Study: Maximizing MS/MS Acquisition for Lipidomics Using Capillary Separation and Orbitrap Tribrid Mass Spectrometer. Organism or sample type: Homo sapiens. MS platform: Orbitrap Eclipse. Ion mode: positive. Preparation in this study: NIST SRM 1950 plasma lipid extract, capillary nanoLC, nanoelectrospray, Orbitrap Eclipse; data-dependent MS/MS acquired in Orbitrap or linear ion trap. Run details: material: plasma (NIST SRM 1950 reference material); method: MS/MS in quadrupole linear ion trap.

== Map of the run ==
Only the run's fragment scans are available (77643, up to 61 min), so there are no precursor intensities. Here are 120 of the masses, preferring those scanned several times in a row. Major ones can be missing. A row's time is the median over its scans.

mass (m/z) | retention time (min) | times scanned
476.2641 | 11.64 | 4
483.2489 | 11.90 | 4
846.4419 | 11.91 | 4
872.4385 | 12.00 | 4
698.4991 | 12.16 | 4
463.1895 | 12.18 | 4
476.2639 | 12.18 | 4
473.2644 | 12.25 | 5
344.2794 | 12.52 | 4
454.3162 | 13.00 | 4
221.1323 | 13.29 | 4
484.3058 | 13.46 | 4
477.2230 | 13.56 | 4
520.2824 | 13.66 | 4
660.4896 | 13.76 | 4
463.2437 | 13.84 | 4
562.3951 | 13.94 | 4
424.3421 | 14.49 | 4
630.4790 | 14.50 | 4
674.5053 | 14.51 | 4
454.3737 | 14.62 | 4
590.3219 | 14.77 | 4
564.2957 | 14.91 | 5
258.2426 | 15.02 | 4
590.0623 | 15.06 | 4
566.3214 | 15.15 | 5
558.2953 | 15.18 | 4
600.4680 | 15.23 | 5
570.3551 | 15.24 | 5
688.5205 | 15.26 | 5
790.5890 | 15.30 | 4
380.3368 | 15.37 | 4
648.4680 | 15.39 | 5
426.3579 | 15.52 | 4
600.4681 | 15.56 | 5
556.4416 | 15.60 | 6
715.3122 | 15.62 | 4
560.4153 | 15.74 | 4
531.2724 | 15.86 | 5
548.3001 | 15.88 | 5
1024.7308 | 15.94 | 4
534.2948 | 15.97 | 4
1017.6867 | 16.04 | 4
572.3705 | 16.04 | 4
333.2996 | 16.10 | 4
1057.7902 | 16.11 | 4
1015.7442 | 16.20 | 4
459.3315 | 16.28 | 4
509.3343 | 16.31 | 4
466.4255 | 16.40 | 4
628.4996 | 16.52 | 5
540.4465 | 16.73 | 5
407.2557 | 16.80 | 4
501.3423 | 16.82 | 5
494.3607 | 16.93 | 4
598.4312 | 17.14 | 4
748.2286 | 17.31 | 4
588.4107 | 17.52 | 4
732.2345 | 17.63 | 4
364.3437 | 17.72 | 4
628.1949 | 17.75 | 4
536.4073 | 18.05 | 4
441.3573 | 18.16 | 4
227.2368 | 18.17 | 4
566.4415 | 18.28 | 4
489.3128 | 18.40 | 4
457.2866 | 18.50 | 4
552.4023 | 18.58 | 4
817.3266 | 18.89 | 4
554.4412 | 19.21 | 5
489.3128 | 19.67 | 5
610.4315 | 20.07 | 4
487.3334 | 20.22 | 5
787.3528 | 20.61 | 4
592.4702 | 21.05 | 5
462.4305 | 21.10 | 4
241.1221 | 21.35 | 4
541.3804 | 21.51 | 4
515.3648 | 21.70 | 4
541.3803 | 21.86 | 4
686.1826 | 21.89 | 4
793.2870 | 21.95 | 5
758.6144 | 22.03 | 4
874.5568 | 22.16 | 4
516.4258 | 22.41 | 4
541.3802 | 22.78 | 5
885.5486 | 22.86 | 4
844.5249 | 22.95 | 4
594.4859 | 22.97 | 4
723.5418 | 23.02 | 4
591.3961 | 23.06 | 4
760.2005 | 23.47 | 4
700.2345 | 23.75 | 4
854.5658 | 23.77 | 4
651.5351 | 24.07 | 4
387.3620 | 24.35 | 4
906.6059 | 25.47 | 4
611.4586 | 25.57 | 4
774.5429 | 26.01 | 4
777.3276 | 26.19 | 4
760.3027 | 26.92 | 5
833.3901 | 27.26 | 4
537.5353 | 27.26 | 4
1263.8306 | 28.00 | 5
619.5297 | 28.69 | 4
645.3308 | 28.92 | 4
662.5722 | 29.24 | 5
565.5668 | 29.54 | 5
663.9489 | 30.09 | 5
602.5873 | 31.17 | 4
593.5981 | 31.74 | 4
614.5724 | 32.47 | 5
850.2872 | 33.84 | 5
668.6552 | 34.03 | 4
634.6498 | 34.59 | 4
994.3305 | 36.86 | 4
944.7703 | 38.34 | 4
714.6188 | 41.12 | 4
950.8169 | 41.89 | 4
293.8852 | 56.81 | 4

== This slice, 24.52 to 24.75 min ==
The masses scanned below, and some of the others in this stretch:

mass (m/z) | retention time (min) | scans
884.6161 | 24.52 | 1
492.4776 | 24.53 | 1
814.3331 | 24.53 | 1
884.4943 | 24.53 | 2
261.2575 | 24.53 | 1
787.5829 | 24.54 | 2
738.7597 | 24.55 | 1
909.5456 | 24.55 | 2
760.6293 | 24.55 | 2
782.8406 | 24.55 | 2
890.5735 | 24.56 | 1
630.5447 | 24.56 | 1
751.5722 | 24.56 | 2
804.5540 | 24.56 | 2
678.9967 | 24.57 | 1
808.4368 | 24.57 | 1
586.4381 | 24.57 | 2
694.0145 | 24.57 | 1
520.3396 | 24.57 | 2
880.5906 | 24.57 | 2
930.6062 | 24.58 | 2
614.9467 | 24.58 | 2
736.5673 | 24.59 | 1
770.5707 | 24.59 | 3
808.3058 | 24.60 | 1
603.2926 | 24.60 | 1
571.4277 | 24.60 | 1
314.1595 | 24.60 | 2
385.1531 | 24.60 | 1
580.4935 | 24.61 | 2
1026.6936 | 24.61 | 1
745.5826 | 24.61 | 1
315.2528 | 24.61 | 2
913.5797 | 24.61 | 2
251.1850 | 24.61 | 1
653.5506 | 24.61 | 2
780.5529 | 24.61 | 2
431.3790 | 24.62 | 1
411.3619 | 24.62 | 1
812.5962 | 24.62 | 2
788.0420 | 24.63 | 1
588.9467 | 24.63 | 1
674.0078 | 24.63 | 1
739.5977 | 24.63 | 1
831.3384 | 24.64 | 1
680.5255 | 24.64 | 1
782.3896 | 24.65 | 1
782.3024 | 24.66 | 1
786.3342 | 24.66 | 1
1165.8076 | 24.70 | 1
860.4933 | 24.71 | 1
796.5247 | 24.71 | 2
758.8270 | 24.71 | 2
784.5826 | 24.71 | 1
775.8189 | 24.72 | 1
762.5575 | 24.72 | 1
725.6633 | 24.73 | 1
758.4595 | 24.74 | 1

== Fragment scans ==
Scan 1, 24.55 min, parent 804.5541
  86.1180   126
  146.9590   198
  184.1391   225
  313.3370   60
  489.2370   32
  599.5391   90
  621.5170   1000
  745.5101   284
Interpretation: Best ion formula, uncertain: C44H80NNaO8P+. This scan alone may not settle the call.

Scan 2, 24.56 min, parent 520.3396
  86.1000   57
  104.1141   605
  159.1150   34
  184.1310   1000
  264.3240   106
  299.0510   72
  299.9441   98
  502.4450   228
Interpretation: The ion is C26H51NO7P+. This scan alone may not settle the call. Much of the strong signal is not assigned to this ion.

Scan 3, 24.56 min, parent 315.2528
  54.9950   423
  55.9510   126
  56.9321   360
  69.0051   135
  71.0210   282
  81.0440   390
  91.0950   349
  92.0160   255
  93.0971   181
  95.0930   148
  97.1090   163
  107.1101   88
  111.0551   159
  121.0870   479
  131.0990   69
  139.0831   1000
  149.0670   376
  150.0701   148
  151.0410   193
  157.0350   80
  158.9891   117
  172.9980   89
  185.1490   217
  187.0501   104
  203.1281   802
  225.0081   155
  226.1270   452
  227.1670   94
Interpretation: Best ion formula, uncertain: C18H35O4+. Much of the strong signal is not assigned to this ion.

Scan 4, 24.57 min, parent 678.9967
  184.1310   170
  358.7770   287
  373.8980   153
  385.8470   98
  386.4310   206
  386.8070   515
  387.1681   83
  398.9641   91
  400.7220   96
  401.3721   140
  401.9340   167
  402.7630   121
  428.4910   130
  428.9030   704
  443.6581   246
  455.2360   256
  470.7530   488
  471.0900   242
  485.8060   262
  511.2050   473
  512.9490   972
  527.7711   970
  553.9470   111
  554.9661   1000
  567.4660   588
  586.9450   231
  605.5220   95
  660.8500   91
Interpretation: Likely inorganic or metal-containing ion.

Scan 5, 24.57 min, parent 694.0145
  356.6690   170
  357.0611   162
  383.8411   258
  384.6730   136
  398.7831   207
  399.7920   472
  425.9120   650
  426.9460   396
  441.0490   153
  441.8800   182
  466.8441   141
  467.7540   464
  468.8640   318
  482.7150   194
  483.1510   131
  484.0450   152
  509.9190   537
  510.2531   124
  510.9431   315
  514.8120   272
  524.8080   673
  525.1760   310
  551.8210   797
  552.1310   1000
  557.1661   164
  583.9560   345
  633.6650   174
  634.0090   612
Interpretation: Likely inorganic or metal-containing ion.

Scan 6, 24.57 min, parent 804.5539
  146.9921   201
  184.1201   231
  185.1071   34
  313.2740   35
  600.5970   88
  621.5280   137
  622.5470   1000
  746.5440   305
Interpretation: Best ion formula, uncertain: C44H80NNaO8P+. This scan alone may not settle the call.

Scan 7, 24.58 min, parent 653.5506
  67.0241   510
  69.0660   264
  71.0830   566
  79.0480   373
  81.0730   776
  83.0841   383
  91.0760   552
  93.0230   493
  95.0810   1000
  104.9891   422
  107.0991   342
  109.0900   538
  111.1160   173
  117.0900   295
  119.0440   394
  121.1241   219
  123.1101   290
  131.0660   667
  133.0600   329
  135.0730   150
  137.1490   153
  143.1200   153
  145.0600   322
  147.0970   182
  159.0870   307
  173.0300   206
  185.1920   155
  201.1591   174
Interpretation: Best ion formula, uncertain: C43H73O4+. This scan alone may not settle the call.

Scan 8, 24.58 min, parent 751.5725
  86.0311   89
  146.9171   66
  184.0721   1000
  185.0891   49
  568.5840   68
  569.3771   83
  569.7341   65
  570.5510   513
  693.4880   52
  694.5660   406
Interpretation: Best ion formula, uncertain: C41H81N2NaO6P+. Class: Sphingolipids. Another ion of the same compound would help confirm this.
Assigned peaks: 185.0891: C6H14N2NaO3+

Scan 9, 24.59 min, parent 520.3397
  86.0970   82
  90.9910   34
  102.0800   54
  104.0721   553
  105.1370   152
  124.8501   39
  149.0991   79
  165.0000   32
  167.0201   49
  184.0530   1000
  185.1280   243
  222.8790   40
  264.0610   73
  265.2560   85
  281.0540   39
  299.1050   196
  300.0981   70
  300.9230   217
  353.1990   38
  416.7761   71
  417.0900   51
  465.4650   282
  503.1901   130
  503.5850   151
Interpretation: The ion is C26H51NO7P+. This scan alone may not settle the call.

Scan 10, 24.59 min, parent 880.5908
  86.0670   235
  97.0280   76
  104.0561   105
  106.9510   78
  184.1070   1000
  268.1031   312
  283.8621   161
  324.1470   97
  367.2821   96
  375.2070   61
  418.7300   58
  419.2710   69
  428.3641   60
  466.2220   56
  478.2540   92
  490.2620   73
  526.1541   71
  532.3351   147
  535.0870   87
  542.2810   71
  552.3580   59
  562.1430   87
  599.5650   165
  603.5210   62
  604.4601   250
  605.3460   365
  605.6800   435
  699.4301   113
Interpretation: Best ion formula, uncertain: C45H87NO13P+.

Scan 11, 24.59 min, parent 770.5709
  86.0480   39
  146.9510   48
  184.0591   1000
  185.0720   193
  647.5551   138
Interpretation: Ion C43H81NO8P+, likely [M+H]+ of C43H80NO8P; structure open. Class: Glycerophospholipids. This scan alone may not settle the call.
Assigned peaks: 184.0591: C8H10NO4+

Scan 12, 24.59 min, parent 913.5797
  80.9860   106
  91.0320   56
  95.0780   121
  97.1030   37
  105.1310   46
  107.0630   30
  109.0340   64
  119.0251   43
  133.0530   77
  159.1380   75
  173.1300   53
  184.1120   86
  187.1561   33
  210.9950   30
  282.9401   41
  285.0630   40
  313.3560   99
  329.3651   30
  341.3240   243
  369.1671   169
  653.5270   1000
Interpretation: Best ion formula, uncertain: C49H86O13P+. Another ion of the same compound would help confirm this.
Assigned peaks: 159.1380: C9H19O2+ | 369.1671: C15H30O8P+

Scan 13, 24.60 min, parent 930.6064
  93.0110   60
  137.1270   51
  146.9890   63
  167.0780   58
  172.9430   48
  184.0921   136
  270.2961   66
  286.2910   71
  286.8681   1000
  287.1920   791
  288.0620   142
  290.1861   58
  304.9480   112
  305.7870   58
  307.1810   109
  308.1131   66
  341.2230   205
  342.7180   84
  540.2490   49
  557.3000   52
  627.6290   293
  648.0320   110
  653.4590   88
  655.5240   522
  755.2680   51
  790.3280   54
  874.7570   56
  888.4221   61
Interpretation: Best ion formula, uncertain: C49H89NO13P+.
Assigned peaks: 288.0620: C11H15NO6P+ | 290.1861: C14H29NO3P+ | 308.1131: C15H18NO6+ | 341.2230: C19H34O3P+ | 653.4590: C37H65O9+ | 655.5240: C35H76O8P+

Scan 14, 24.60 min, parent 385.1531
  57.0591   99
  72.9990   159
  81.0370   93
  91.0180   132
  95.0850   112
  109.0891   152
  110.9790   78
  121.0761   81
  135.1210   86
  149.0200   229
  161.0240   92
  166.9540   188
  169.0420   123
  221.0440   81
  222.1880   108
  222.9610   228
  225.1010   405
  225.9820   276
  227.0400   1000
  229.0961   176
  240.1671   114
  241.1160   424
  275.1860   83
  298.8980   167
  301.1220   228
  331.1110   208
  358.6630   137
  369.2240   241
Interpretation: Formula: undetermined. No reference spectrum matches.

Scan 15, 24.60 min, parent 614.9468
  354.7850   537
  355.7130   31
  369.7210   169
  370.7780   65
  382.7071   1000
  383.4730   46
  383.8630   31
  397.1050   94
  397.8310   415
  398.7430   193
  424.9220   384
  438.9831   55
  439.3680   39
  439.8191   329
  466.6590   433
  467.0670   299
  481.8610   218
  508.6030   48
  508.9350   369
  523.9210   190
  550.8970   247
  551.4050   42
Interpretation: Likely inorganic or metal-containing ion.

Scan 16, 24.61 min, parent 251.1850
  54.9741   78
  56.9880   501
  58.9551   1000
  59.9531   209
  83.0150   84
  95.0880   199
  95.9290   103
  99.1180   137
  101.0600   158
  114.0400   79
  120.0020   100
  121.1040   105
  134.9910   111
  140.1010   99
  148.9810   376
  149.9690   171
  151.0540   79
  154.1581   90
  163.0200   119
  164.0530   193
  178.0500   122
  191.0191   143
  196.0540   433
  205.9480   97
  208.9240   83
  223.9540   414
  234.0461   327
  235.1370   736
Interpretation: Formula: undetermined. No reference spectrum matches.

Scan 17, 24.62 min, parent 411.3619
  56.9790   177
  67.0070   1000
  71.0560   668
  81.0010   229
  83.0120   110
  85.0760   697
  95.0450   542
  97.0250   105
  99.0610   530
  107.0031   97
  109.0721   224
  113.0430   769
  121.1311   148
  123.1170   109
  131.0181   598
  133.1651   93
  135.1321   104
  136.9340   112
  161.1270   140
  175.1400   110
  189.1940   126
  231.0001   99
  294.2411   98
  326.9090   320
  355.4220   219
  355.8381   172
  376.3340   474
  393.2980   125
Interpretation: Formula: undetermined. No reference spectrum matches.

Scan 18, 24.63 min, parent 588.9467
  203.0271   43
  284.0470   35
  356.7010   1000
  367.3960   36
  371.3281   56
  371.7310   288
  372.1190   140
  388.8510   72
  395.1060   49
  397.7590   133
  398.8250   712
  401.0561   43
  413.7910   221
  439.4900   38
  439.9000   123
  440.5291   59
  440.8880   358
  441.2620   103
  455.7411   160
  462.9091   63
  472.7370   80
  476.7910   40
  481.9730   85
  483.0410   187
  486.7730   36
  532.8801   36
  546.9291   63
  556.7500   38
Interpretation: Likely inorganic or metal-containing ion.

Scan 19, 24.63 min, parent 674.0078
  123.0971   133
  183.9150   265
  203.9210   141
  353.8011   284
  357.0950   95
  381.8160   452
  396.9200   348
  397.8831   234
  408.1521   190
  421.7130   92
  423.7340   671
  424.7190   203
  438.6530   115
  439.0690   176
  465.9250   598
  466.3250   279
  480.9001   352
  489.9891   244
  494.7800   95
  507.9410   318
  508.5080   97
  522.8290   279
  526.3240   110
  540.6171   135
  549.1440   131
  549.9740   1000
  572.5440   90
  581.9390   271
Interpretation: Likely inorganic or metal-containing ion.

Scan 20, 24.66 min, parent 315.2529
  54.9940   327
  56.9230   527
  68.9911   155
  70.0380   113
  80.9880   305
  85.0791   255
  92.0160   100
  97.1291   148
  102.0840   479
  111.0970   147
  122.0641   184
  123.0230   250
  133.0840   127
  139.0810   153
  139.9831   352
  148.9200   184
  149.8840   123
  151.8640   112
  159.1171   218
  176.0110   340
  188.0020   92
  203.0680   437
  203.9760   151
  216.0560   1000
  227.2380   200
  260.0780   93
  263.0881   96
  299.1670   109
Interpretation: Best ion formula, uncertain: C18H35O4+. Much of the strong signal is not assigned to this ion.

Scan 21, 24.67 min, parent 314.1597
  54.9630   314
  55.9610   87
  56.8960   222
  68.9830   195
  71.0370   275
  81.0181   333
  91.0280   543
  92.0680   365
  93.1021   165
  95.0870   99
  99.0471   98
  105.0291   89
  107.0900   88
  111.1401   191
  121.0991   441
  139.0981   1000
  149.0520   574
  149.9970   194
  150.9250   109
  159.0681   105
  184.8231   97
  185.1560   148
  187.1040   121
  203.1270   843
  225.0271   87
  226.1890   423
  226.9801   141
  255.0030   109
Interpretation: Best ion formula, uncertain: C15H24NO6+. Much of the strong signal is not assigned to this ion.

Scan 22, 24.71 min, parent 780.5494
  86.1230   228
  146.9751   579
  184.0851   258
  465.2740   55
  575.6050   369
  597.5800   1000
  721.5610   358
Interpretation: Best ion formula, uncertain: C42H80NNaO8P+. This scan alone may not settle the call.

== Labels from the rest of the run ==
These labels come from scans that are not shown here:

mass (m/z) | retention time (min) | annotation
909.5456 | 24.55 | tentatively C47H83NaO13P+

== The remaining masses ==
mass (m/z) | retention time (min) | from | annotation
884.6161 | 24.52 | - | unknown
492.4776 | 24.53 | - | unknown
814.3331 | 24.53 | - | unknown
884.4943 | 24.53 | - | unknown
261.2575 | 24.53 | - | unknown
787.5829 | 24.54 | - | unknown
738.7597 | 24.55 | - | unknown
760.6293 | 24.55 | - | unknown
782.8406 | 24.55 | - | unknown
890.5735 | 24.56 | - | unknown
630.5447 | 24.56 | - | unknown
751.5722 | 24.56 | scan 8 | tentatively C41H81N2NaO6P+
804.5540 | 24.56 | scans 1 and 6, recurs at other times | tentatively C44H80NNaO8P+ (perhaps background, or a peak's tail)
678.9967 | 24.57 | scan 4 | probably an inorganic or metal-containing ion
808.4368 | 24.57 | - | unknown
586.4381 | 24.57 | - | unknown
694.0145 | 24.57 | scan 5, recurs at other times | probably an inorganic or metal-containing ion (perhaps background, or a peak's tail)
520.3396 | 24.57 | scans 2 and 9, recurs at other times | probably C26H51NO7P+ (the spectrum may be mixed) (perhaps background, or a peak's tail)
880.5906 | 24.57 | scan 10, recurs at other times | tentatively C45H87NO13P+ (perhaps background, or a peak's tail)
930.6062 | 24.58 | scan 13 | tentatively C49H89NO13P+
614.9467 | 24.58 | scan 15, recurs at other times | probably an inorganic or metal-containing ion (perhaps background, or a peak's tail)
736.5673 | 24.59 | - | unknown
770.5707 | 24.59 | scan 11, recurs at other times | probably C43H80NO8P [M+H]+ (perhaps background, or a peak's tail)
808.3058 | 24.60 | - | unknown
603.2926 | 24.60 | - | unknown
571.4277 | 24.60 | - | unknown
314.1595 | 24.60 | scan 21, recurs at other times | tentatively C15H24NO6+ (the spectrum may be mixed) (perhaps background, or a peak's tail)
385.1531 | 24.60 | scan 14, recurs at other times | unknown (perhaps background, or a peak's tail)
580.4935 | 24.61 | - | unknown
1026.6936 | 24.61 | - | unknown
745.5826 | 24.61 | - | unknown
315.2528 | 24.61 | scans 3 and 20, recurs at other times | tentatively C18H35O4+ (the spectrum may be mixed) (perhaps background, or a peak's tail)
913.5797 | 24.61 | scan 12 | tentatively C49H86O13P+
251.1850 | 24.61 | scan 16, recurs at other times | unknown (perhaps background, or a peak's tail)
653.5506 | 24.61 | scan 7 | tentatively C43H73O4+
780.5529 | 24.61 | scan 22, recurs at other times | tentatively C42H80NNaO8P+ (perhaps background, or a peak's tail)
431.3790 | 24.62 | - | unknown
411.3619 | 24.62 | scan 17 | unknown
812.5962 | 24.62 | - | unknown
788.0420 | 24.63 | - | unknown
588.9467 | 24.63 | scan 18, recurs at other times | probably an inorganic or metal-containing ion (perhaps background, or a peak's tail)
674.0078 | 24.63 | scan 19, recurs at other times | probably an inorganic or metal-containing ion (perhaps background, or a peak's tail)
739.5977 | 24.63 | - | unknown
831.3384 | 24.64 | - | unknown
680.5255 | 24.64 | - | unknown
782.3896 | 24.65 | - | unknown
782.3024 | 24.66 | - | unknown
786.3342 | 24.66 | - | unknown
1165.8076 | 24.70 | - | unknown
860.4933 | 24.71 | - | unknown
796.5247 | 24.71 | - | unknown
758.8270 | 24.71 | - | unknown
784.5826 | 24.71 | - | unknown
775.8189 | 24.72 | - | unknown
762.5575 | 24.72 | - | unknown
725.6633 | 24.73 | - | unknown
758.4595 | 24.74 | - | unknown